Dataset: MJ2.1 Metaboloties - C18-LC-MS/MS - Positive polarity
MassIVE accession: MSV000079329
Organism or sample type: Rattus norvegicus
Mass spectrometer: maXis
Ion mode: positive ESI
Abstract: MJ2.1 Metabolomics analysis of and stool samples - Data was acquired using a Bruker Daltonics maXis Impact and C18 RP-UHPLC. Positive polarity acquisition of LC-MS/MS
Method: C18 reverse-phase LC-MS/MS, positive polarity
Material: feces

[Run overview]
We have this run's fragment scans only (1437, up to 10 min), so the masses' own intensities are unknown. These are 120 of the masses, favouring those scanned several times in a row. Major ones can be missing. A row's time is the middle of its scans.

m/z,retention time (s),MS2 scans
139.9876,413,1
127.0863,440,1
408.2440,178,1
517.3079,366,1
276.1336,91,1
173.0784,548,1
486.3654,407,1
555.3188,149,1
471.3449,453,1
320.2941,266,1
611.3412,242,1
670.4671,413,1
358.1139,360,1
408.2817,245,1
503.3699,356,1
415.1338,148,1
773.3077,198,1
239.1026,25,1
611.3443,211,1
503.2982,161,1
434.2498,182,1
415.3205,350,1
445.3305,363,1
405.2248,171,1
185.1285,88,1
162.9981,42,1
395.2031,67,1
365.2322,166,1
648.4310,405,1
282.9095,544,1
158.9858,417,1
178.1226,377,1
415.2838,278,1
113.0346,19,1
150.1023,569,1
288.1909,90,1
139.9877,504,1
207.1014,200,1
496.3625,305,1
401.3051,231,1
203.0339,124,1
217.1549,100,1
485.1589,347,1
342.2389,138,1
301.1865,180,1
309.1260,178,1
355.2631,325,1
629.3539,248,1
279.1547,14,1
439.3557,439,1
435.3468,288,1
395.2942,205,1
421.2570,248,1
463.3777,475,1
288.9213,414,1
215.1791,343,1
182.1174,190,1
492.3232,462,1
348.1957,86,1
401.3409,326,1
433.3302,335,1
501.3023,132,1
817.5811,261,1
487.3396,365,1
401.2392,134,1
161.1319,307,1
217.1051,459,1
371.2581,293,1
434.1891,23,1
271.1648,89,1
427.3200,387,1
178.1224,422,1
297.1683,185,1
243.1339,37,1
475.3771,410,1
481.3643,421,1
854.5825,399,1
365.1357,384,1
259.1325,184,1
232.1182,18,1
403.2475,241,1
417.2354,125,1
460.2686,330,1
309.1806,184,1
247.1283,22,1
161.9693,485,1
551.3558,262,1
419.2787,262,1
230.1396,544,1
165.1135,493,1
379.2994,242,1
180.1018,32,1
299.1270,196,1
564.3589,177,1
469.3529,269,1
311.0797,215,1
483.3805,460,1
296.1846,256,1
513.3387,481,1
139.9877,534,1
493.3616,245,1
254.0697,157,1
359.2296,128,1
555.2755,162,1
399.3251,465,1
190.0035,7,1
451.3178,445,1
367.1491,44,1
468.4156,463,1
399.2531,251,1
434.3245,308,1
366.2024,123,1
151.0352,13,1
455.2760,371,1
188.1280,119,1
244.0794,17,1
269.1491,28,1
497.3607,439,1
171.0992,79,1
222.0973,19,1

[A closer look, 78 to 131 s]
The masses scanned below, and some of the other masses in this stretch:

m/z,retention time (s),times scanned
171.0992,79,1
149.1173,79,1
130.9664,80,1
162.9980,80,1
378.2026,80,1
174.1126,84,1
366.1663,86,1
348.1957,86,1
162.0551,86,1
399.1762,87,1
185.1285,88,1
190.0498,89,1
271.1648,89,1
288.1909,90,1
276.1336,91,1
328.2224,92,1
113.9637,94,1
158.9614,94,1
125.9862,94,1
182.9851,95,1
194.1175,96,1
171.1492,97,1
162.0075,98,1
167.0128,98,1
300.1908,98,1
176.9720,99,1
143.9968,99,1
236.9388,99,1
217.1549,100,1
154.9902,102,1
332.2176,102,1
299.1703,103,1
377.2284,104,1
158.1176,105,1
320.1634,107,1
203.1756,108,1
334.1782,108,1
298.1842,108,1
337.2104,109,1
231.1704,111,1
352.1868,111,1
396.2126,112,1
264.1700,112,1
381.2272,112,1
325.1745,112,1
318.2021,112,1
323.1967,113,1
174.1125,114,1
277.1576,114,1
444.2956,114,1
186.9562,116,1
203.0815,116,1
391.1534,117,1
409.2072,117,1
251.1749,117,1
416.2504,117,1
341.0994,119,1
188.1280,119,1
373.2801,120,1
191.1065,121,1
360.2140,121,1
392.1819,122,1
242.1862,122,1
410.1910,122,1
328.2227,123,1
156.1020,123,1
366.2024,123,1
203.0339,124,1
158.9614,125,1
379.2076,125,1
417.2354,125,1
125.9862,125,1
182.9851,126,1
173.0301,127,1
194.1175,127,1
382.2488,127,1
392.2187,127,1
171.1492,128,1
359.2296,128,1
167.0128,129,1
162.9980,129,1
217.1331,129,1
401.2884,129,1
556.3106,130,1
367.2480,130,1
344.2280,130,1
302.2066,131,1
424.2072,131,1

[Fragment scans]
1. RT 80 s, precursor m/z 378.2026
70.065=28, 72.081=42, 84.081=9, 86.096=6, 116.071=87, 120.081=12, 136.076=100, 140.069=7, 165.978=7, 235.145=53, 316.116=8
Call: Likely formula C19H27N3O5 ([M+H]+, ion C19H28N3O5+). Confidence 0.98.
Possible structures for C19H27N3O5 [M+H]+ (probability): Val-Tyr-Pro, CC(C)C(N)C(=O)NC(Cc1ccc(O)cc1)C(=O)N1CCCC1C(=O)O 0.27; Tyr-Val-Pro, CC(C)C(NC(=O)C(N)Cc1ccc(O)cc1)C(=O)N1CCCC1C(=O)O 0.20; none of these 0.53
Fragment ions: 235.145: C13H19N2O2+ (C6H9NO3 lost); 136.076: C8H10NO+; 120.081: C8H10N+; 116.071: C5H10NO2+; 86.096: C5H12N+; 84.081: C5H10N+; 72.081: C4H10N+; 70.065: C4H8N+

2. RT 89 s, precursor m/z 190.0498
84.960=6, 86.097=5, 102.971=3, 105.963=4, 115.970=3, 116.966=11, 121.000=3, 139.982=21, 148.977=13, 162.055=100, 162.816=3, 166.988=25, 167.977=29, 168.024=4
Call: [M+H]+ of C10H7NO3; best candidate, uncertain: Kynurenic acid, O=C(O)c1cc(=O)c2ccccc2[nH]1. Confidence 0.53. Class: Quinolines and derivatives.
Possible structures for C10H7NO3 [M+H]+ (probability): Kynurenic acid, O=C(O)c1cc(=O)c2ccccc2[nH]1 0.53; none of these 0.47
Fragment ions: 162.055: C9H8NO2+ (CO lost)

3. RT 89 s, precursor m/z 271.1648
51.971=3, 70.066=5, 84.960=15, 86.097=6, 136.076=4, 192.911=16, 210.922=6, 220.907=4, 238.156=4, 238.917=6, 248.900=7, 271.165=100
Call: Ion formula C13H23N2O4+; adduct and structure open. Another ion of the same compound would help confirm this.

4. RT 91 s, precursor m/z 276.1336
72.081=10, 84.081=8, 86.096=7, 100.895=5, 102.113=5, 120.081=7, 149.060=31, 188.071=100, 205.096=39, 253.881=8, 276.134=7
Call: Tentatively Alanyl-tryptophan, CC(N)C(=O)NC(Cc1c[nH]c2ccccc12)C(=O)O or a related isomer (C14H17N3O3, [M+H]+). This scan alone may not settle the call. Confidence 0.68.
Fragment ions: 276.134: C14H18N3O3+ precursor; 205.096: C11H13N2O2+ (C3H5NO lost); 188.071: C11H10NO2+ (C3H8N2O lost); 149.060: C9H9O2+ (C5H9N3O lost); 120.081: C8H10N+ (C6H8N2O3 lost); 86.096: C5H12N+ (C9H6N2O3 lost); 84.081: C5H10N+ (C9H8N2O3 lost); 72.081: C4H10N+

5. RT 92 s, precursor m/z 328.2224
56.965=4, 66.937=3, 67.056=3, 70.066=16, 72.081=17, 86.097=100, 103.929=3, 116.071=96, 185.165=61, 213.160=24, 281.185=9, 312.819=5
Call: Likely formula C16H29N3O4 ([M+H]+, ion C16H30N3O4+). Confidence 0.99. Class: Carboxylic acids and derivatives.
Possible structures for C16H29N3O4 [M+H]+ (probability): Ile-Val-Pro, CCC(C)C(N)C(=O)NC(C(=O)N1CCCC1C(=O)O)C(C)C 0.10; Val-Ile-Pro, CCC(C)C(NC(=O)C(N)C(C)C)C(=O)N1CCCC1C(=O)O 0.08; Leu-Val-Pro, CC(C)CC(N)C(=O)NC(C(=O)N1CCCC1C(=O)O)C(C)C 0.06; Val-Leu-Pro, CC(C)CC(NC(=O)C(N)C(C)C)C(=O)N1CCCC1C(=O)O 0.04; none of these 0.72
Fragment ions: 281.185: C15H25N2O3+ (CH5NO lost); 213.160: C11H21N2O2+ (C5H9NO2 lost); 185.165: C10H21N2O+ (C6H9NO3 lost); 116.071: C5H10NO2+; 86.097: C5H12N+; 72.081: C4H10N+; 70.066: C4H8N+

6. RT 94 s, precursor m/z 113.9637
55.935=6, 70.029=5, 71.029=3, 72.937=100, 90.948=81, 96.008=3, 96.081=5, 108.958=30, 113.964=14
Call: Likely iron adduct ion: FeC2H4NO+. Confidence 0.97.

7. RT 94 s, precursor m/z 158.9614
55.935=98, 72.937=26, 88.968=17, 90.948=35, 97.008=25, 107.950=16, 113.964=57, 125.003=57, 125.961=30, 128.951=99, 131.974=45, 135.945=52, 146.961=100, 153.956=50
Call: Likely salt cluster ion. Confidence 0.80.

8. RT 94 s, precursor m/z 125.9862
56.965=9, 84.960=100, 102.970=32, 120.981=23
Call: Likely calcium adduct ion: CaC3H4NO2+. Confidence 0.65.

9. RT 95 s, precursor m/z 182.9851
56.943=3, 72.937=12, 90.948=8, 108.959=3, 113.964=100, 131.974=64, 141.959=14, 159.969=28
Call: Likely inorganic or metal-containing ion. Confidence 0.80.

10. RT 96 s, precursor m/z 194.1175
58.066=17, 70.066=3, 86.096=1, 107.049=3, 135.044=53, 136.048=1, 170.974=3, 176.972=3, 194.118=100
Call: [M]+ of C11H16NO2; best candidate, uncertain: (4-carboxyphenyl)methyl-trimethylazanium, C[N+](C)(C)Cc1ccc(C(=O)O)cc1. Confidence 0.56.
Possible structures for C11H16NO2 [M]+ (probability): (4-carboxyphenyl)methyl-trimethylazanium, C[N+](C)(C)Cc1ccc(C(=O)O)cc1 0.56; (3-carboxyphenyl)methyl-trimethylazanium, C[N+](C)(C)Cc1cccc(C(=O)O)c1 0.06; none of these 0.38
Fragment ions: 194.118: C11H16NO2+ precursor; 135.044: C8H7O2+ (C3H9N lost); 107.049: C7H7O+ (C4H9NO lost); 70.066: C4H8N+ (C7H8O2 lost); 58.066: C3H8N+ (C8H8O2 lost)

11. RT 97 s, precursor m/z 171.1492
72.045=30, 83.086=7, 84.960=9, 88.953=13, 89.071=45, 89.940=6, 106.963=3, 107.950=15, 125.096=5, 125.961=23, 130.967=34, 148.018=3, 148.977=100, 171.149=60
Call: Best ion formula, uncertain: C9H19N2O+. Much of the strong signal is not assigned to this ion.

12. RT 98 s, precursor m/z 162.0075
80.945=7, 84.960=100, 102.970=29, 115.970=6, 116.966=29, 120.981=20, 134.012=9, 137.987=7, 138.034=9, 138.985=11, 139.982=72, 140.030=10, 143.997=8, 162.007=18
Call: Likely inorganic or metal-containing ion. Confidence 0.80.

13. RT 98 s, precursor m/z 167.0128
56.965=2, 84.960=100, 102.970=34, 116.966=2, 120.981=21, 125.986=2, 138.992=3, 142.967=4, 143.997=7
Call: Likely inorganic or metal-containing ion. Confidence 0.80.

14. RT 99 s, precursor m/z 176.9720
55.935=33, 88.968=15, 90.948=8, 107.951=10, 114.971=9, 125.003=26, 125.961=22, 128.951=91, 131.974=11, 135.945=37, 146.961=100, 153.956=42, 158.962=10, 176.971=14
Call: Likely inorganic or metal-containing ion. Confidence 0.80.

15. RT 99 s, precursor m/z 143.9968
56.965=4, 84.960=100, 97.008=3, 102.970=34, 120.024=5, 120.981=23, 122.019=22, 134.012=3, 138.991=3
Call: Likely inorganic or metal-containing ion. Confidence 0.80.

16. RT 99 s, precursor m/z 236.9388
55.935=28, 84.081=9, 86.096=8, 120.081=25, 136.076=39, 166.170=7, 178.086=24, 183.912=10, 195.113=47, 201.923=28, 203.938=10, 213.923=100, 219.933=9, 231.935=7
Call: Likely inorganic or metal-containing ion. Confidence 0.80.

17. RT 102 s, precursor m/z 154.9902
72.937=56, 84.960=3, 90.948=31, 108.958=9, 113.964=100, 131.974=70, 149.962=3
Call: Likely inorganic or metal-containing ion. Confidence 0.80.

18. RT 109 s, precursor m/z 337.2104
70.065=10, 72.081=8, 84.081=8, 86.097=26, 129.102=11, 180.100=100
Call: Small ions: 129.102 C6H13N2O+, 86.097 C5H12N+, 84.081 C5H10N+, 72.081 C4H10N+, 70.065 C4H8N+.

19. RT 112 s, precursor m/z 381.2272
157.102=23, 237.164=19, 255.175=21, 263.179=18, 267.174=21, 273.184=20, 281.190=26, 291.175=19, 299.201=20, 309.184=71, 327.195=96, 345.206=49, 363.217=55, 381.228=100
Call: Likely formula C21H32O6 ([M+H]+, ion C21H33O6+). Confidence 0.86.
Fragment ions: 381.228: C21H33O6+ precursor; 363.217: C21H31O5+ (H2O lost); 345.206: C21H29O4+ (2 H2O lost); 327.195: C21H27O3+ (3 H2O lost); 309.184: C21H25O2+; 299.201: C20H27O2+; 291.175: C21H23O+; 281.190: C20H25O+; 273.184: C18H25O2+ (C3H8O4 lost); 267.174: C19H23O+; 263.179: C20H23+; 255.175: C18H23O+; 237.164: C18H21+; 157.102: C12H13+

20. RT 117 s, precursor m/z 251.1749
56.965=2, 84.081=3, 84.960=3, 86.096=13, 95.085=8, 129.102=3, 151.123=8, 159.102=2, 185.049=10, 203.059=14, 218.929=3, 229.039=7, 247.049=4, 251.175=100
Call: Best ion formula, uncertain: C14H23N2O2+. This scan alone may not settle the call.

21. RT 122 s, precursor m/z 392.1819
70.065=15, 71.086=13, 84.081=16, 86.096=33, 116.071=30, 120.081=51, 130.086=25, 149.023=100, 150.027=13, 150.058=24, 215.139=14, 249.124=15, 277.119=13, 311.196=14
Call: Best ion formula, uncertain: C19H26N3O6+. Another ion of the same compound would help confirm this. Confidence 0.72.
Fragment ions: 277.119: C14H17N2O4+ (C5H9NO2 lost); 249.124: C13H17N2O3+ (C6H9NO3 lost); 215.139: C10H19N2O3+ (C9H7NO3 lost); 149.023: C8H5O3+; 130.086: C6H12NO2+; 120.081: C8H10N+; 116.071: C5H10NO2+; 86.096: C5H12N+; 84.081: C5H10N+; 71.086: C5H11+; 70.065: C4H8N+

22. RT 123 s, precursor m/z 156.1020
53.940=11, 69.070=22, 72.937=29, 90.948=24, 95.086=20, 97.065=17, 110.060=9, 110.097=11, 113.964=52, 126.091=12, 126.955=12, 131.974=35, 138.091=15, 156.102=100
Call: Ion formula C8H14NO2+; adduct and structure open.

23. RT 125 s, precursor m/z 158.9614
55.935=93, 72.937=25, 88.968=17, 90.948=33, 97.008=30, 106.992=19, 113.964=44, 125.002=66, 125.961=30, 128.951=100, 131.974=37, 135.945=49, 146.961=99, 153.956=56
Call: Likely salt cluster ion. Confidence 0.80.

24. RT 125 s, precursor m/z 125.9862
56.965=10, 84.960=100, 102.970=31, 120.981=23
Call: Likely calcium adduct ion: CaC3H4NO2+. Confidence 0.65.

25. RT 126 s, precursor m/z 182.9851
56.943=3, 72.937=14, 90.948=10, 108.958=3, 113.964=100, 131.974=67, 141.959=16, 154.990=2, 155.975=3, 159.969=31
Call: Likely inorganic or metal-containing ion. Confidence 0.80.

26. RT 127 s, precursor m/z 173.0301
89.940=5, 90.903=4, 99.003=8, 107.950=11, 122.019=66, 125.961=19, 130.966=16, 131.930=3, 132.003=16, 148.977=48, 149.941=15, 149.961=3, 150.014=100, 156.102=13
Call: Likely inorganic or metal-containing ion. Confidence 0.80.

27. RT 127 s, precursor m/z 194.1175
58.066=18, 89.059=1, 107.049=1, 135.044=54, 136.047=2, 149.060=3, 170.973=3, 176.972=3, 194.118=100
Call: [M]+ of C11H16NO2; best candidate, uncertain: (4-carboxyphenyl)methyl-trimethylazanium, C[N+](C)(C)Cc1ccc(C(=O)O)cc1. Confidence 0.56.
Possible structures for C11H16NO2 [M]+ (probability): (4-carboxyphenyl)methyl-trimethylazanium, C[N+](C)(C)Cc1ccc(C(=O)O)cc1 0.56; (3-carboxyphenyl)methyl-trimethylazanium, C[N+](C)(C)Cc1cccc(C(=O)O)c1 0.06; none of these 0.38
Fragment ions: 194.118: C11H16NO2+ precursor; 149.060: C9H9O2+ (C2H7N lost); 135.044: C8H7O2+ (C3H9N lost); 58.066: C3H8N+ (C8H8O2 lost)

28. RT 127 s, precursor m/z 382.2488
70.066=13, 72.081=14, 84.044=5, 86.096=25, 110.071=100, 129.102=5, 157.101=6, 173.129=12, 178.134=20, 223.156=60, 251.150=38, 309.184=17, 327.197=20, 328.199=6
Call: Small ions: 173.129 C8H17N2O2+, 157.101 C12H13+, 129.102 C6H13N2O+, 110.071 C5H8N3+, 86.096 C5H12N+, 84.044 C4H6NO+, 72.081 C4H10N+, 70.066 C4H8N+.

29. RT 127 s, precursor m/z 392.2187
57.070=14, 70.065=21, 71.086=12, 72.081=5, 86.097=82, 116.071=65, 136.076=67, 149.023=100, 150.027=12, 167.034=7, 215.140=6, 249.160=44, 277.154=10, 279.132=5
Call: Tentatively Leu-Tyr-Pro, CC(C)CC(N)C(=O)NC(Cc1ccc(O)cc1)C(=O)N1CCCC1C(=O)O or a related isomer (C20H29N3O5, [M+H]+). Confidence 0.52. Class: Carboxylic acids and derivatives.
Fragment ions: 277.154: C15H21N2O3+ (C5H9NO2 lost); 249.160: C14H21N2O2+ (C6H9NO3 lost); 215.140: C10H19N2O3+ (C10H11NO2 lost); 167.034: C8H7O4+; 149.023: C8H5O3+; 136.076: C8H10NO+; 116.071: C5H10NO2+; 86.097: C5H12N+; 72.081: C4H10N+; 71.086: C5H11+; 70.065: C4H8N+; 57.070: C4H9+

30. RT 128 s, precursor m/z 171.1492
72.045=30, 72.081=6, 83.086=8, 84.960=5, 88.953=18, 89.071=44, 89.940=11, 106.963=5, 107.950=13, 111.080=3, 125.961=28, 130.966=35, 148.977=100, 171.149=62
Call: Best ion formula, uncertain: C9H19N2O+. Much of the strong signal is not assigned to this ion.

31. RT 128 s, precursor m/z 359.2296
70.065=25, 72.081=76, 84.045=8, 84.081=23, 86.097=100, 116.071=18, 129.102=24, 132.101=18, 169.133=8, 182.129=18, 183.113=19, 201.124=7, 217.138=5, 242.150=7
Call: Tentatively Gln-Val-Leu, CC(C)CC(NC(=O)C(NC(=O)C(N)CCC(N)=O)C(C)C)C(=O)O or a related isomer (C16H30N4O5, [M+H]+). Confidence 0.51.
Possible structures for C16H30N4O5 [M+H]+ (probability): Gln-Val-Leu, CC(C)CC(NC(=O)C(NC(=O)C(N)CCC(N)=O)C(C)C)C(=O)O 0.17; Gln-Val-Ile, CCC(C)C(NC(=O)C(NC(=O)C(N)CCC(N)=O)C(C)C)C(=O)O 0.10; Gln-Leu-Val, CC(C)CC(NC(=O)C(N)CCC(N)=O)C(=O)NC(C(=O)O)C(C)C 0.05; none of these 0.68
Fragment ions: 242.150: C11H20N3O3+ (C5H11NO2 lost); 201.124: C9H17N2O3+ (C7H14N2O2 lost); 183.113: C9H15N2O2+ (C7H16N2O3 lost); 182.129: C9H16N3O+ (C7H15NO4 lost); 169.133: C9H17N2O+ (C7H14N2O4 lost); 132.101: C6H14NO2+; 129.102: C6H13N2O+; 116.071: C5H10NO2+; 86.097: C5H12N+; 84.081: C5H10N+; 84.045: C4H6NO+; 72.081: C4H10N+; 70.065: C4H8N+

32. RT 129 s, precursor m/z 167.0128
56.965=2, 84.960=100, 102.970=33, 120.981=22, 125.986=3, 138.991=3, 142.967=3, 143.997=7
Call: Likely inorganic or metal-containing ion. Confidence 0.80.

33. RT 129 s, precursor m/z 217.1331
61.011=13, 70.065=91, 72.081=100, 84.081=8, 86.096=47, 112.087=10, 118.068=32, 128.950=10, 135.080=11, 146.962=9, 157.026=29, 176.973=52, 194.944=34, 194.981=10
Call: Likely formula C13H16N2O ([M+H]+, ion C13H17N2O+). Confidence 0.89.
Possible structures for C13H16N2O [M+H]+ (probability): Oxantel, CN1CCCN=C1C=Cc1cccc(O)c1 0.11; none of these 0.89
Fragment ions: 135.080: C9H11O+ (C4H6N2 lost); 86.096: C5H12N+ (C8H5NO lost); 84.081: C5H10N+ (C8H7NO lost); 72.081: C4H10N+ (C9H7NO lost); 70.065: C4H8N+ (C9H9NO lost)

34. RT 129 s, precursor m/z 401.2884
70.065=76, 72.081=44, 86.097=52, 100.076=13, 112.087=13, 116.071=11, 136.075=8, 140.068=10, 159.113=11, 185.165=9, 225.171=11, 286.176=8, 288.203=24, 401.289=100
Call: Likely isoleucylleucylarginine, CCC(C)C(N)C(=O)NC(CC(C)C)C(=O)NC(CCCN=C(N)N)C(=O)O or a close isomer (C18H36N6O4, [M+H]+). Confidence 0.86. Class: Polypeptides.
Fragment ions: 401.289: C18H37N6O4+ precursor; 288.203: C12H26N5O3+ (C6H11NO lost); 286.176: C13H24N3O4+ (C5H13N3 lost); 225.171: C11H21N4O+ (C7H16N2O3 lost); 185.165: C10H21N2O+; 159.113: C7H15N2O2+; 140.068: C5H8N4O+•; 136.075: C8H10NO+; 116.071: C5H10NO2+; 112.087: C5H10N3+; 100.076: C5H10NO+; 86.097: C5H12N+; 72.081: C4H10N+; 70.065: C4H8N+

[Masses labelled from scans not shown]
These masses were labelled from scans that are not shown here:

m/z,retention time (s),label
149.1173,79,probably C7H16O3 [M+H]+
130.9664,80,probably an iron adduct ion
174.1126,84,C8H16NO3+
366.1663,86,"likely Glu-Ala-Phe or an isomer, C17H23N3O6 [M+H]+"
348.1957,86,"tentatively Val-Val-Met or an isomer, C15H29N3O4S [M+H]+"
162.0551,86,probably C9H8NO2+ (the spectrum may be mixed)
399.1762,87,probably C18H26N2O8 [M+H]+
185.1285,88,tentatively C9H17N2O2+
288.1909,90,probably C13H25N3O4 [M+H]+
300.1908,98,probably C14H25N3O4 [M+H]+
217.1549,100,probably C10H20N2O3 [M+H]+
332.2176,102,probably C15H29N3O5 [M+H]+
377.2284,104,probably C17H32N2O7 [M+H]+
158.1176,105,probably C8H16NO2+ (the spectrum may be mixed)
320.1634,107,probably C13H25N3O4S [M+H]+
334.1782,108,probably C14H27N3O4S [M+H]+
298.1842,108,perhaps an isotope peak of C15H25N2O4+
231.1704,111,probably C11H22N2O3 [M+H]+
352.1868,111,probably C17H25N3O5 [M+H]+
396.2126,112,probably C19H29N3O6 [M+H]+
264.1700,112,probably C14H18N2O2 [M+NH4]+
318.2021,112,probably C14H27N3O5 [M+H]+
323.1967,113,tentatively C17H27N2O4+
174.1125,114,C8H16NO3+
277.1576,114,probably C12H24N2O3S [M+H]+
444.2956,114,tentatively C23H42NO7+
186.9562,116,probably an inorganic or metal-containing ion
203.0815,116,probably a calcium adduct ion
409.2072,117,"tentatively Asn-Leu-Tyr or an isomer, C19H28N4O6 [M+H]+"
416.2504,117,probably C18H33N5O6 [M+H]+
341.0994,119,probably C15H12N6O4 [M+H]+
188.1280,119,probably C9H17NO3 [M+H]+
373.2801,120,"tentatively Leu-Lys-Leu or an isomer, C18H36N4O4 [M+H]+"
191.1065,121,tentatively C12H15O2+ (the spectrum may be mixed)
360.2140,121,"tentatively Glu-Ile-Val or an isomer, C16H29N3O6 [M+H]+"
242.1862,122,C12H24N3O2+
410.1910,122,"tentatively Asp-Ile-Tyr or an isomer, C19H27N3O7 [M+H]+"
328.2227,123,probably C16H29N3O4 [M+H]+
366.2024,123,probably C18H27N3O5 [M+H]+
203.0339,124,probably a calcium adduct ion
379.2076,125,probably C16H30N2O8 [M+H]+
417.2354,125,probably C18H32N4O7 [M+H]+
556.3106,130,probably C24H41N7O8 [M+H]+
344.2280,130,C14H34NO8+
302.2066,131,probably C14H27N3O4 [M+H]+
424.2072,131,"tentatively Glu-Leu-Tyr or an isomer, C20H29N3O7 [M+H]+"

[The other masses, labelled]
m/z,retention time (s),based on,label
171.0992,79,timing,probably [M+Na]+ of the molecule that gives 149.1173 (C7H16O3)
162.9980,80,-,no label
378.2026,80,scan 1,probably C19H27N3O5 [M+H]+
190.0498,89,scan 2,"tentatively Kynurenic acid, C10H7NO3 [M+H]+"
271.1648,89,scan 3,probably C13H23N2O4+
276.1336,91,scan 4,"tentatively Alanyl-tryptophan or an isomer, C14H17N3O3 [M+H]+"
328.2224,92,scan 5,probably C16H29N3O4 [M+H]+
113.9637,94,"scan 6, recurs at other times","probably an iron adduct ion (perhaps background, or a peak's tail)"
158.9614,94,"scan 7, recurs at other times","probably a salt cluster ion (perhaps background, or a peak's tail)"
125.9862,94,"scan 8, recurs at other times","probably a calcium adduct ion (perhaps background, or a peak's tail)"
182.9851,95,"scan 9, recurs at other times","probably an inorganic or metal-containing ion (perhaps background, or a peak's tail)"
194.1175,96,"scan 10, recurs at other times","tentatively (4-carboxyphenyl)methyl-trimethylazanium, C11H16NO2 [M]+, usually a lab contaminant (perhaps background, or a peak's tail)"
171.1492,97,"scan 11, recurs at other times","tentatively C9H19N2O+ (the spectrum may be mixed) (perhaps background, or a peak's tail)"
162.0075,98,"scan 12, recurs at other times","probably an inorganic or metal-containing ion (perhaps background, or a peak's tail)"
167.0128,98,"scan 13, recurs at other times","probably an inorganic or metal-containing ion (perhaps background, or a peak's tail)"
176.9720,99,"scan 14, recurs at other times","probably an inorganic or metal-containing ion (perhaps background, or a peak's tail)"
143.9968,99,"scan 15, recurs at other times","probably an inorganic or metal-containing ion (perhaps background, or a peak's tail)"
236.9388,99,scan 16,probably an inorganic or metal-containing ion
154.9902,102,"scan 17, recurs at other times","probably an inorganic or metal-containing ion (perhaps background, or a peak's tail)"
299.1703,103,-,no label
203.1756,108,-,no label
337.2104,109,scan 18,no label
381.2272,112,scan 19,probably C21H32O6 [M+H]+
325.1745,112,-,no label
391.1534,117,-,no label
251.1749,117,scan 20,tentatively C14H23N2O2+
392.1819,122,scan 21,tentatively C19H26N3O6+
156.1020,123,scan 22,probably C8H14NO2+
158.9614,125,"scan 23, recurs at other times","probably a salt cluster ion (perhaps background, or a peak's tail)"
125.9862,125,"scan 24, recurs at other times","probably a calcium adduct ion (perhaps background, or a peak's tail)"
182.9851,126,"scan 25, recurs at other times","probably an inorganic or metal-containing ion (perhaps background, or a peak's tail)"
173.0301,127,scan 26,probably an inorganic or metal-containing ion
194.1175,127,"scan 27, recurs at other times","tentatively (4-carboxyphenyl)methyl-trimethylazanium, C11H16NO2 [M]+, usually a lab contaminant (perhaps background, or a peak's tail)"
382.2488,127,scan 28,no label
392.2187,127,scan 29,"tentatively Leu-Tyr-Pro or an isomer, C20H29N3O5 [M+H]+"
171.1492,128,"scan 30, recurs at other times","tentatively C9H19N2O+ (the spectrum may be mixed) (perhaps background, or a peak's tail)"
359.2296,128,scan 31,"tentatively Gln-Val-Leu or an isomer, C16H30N4O5 [M+H]+"
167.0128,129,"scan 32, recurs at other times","probably an inorganic or metal-containing ion (perhaps background, or a peak's tail)"
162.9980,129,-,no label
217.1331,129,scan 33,probably C13H16N2O [M+H]+
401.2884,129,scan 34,"likely isoleucylleucylarginine or an isomer, C18H36N6O4 [M+H]+"
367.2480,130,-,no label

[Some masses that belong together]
- At 79 s, 2 masses probably come from one molecule, C7H16O3: 149.1173 [M+H]+ and 171.0992 [M+Na]+.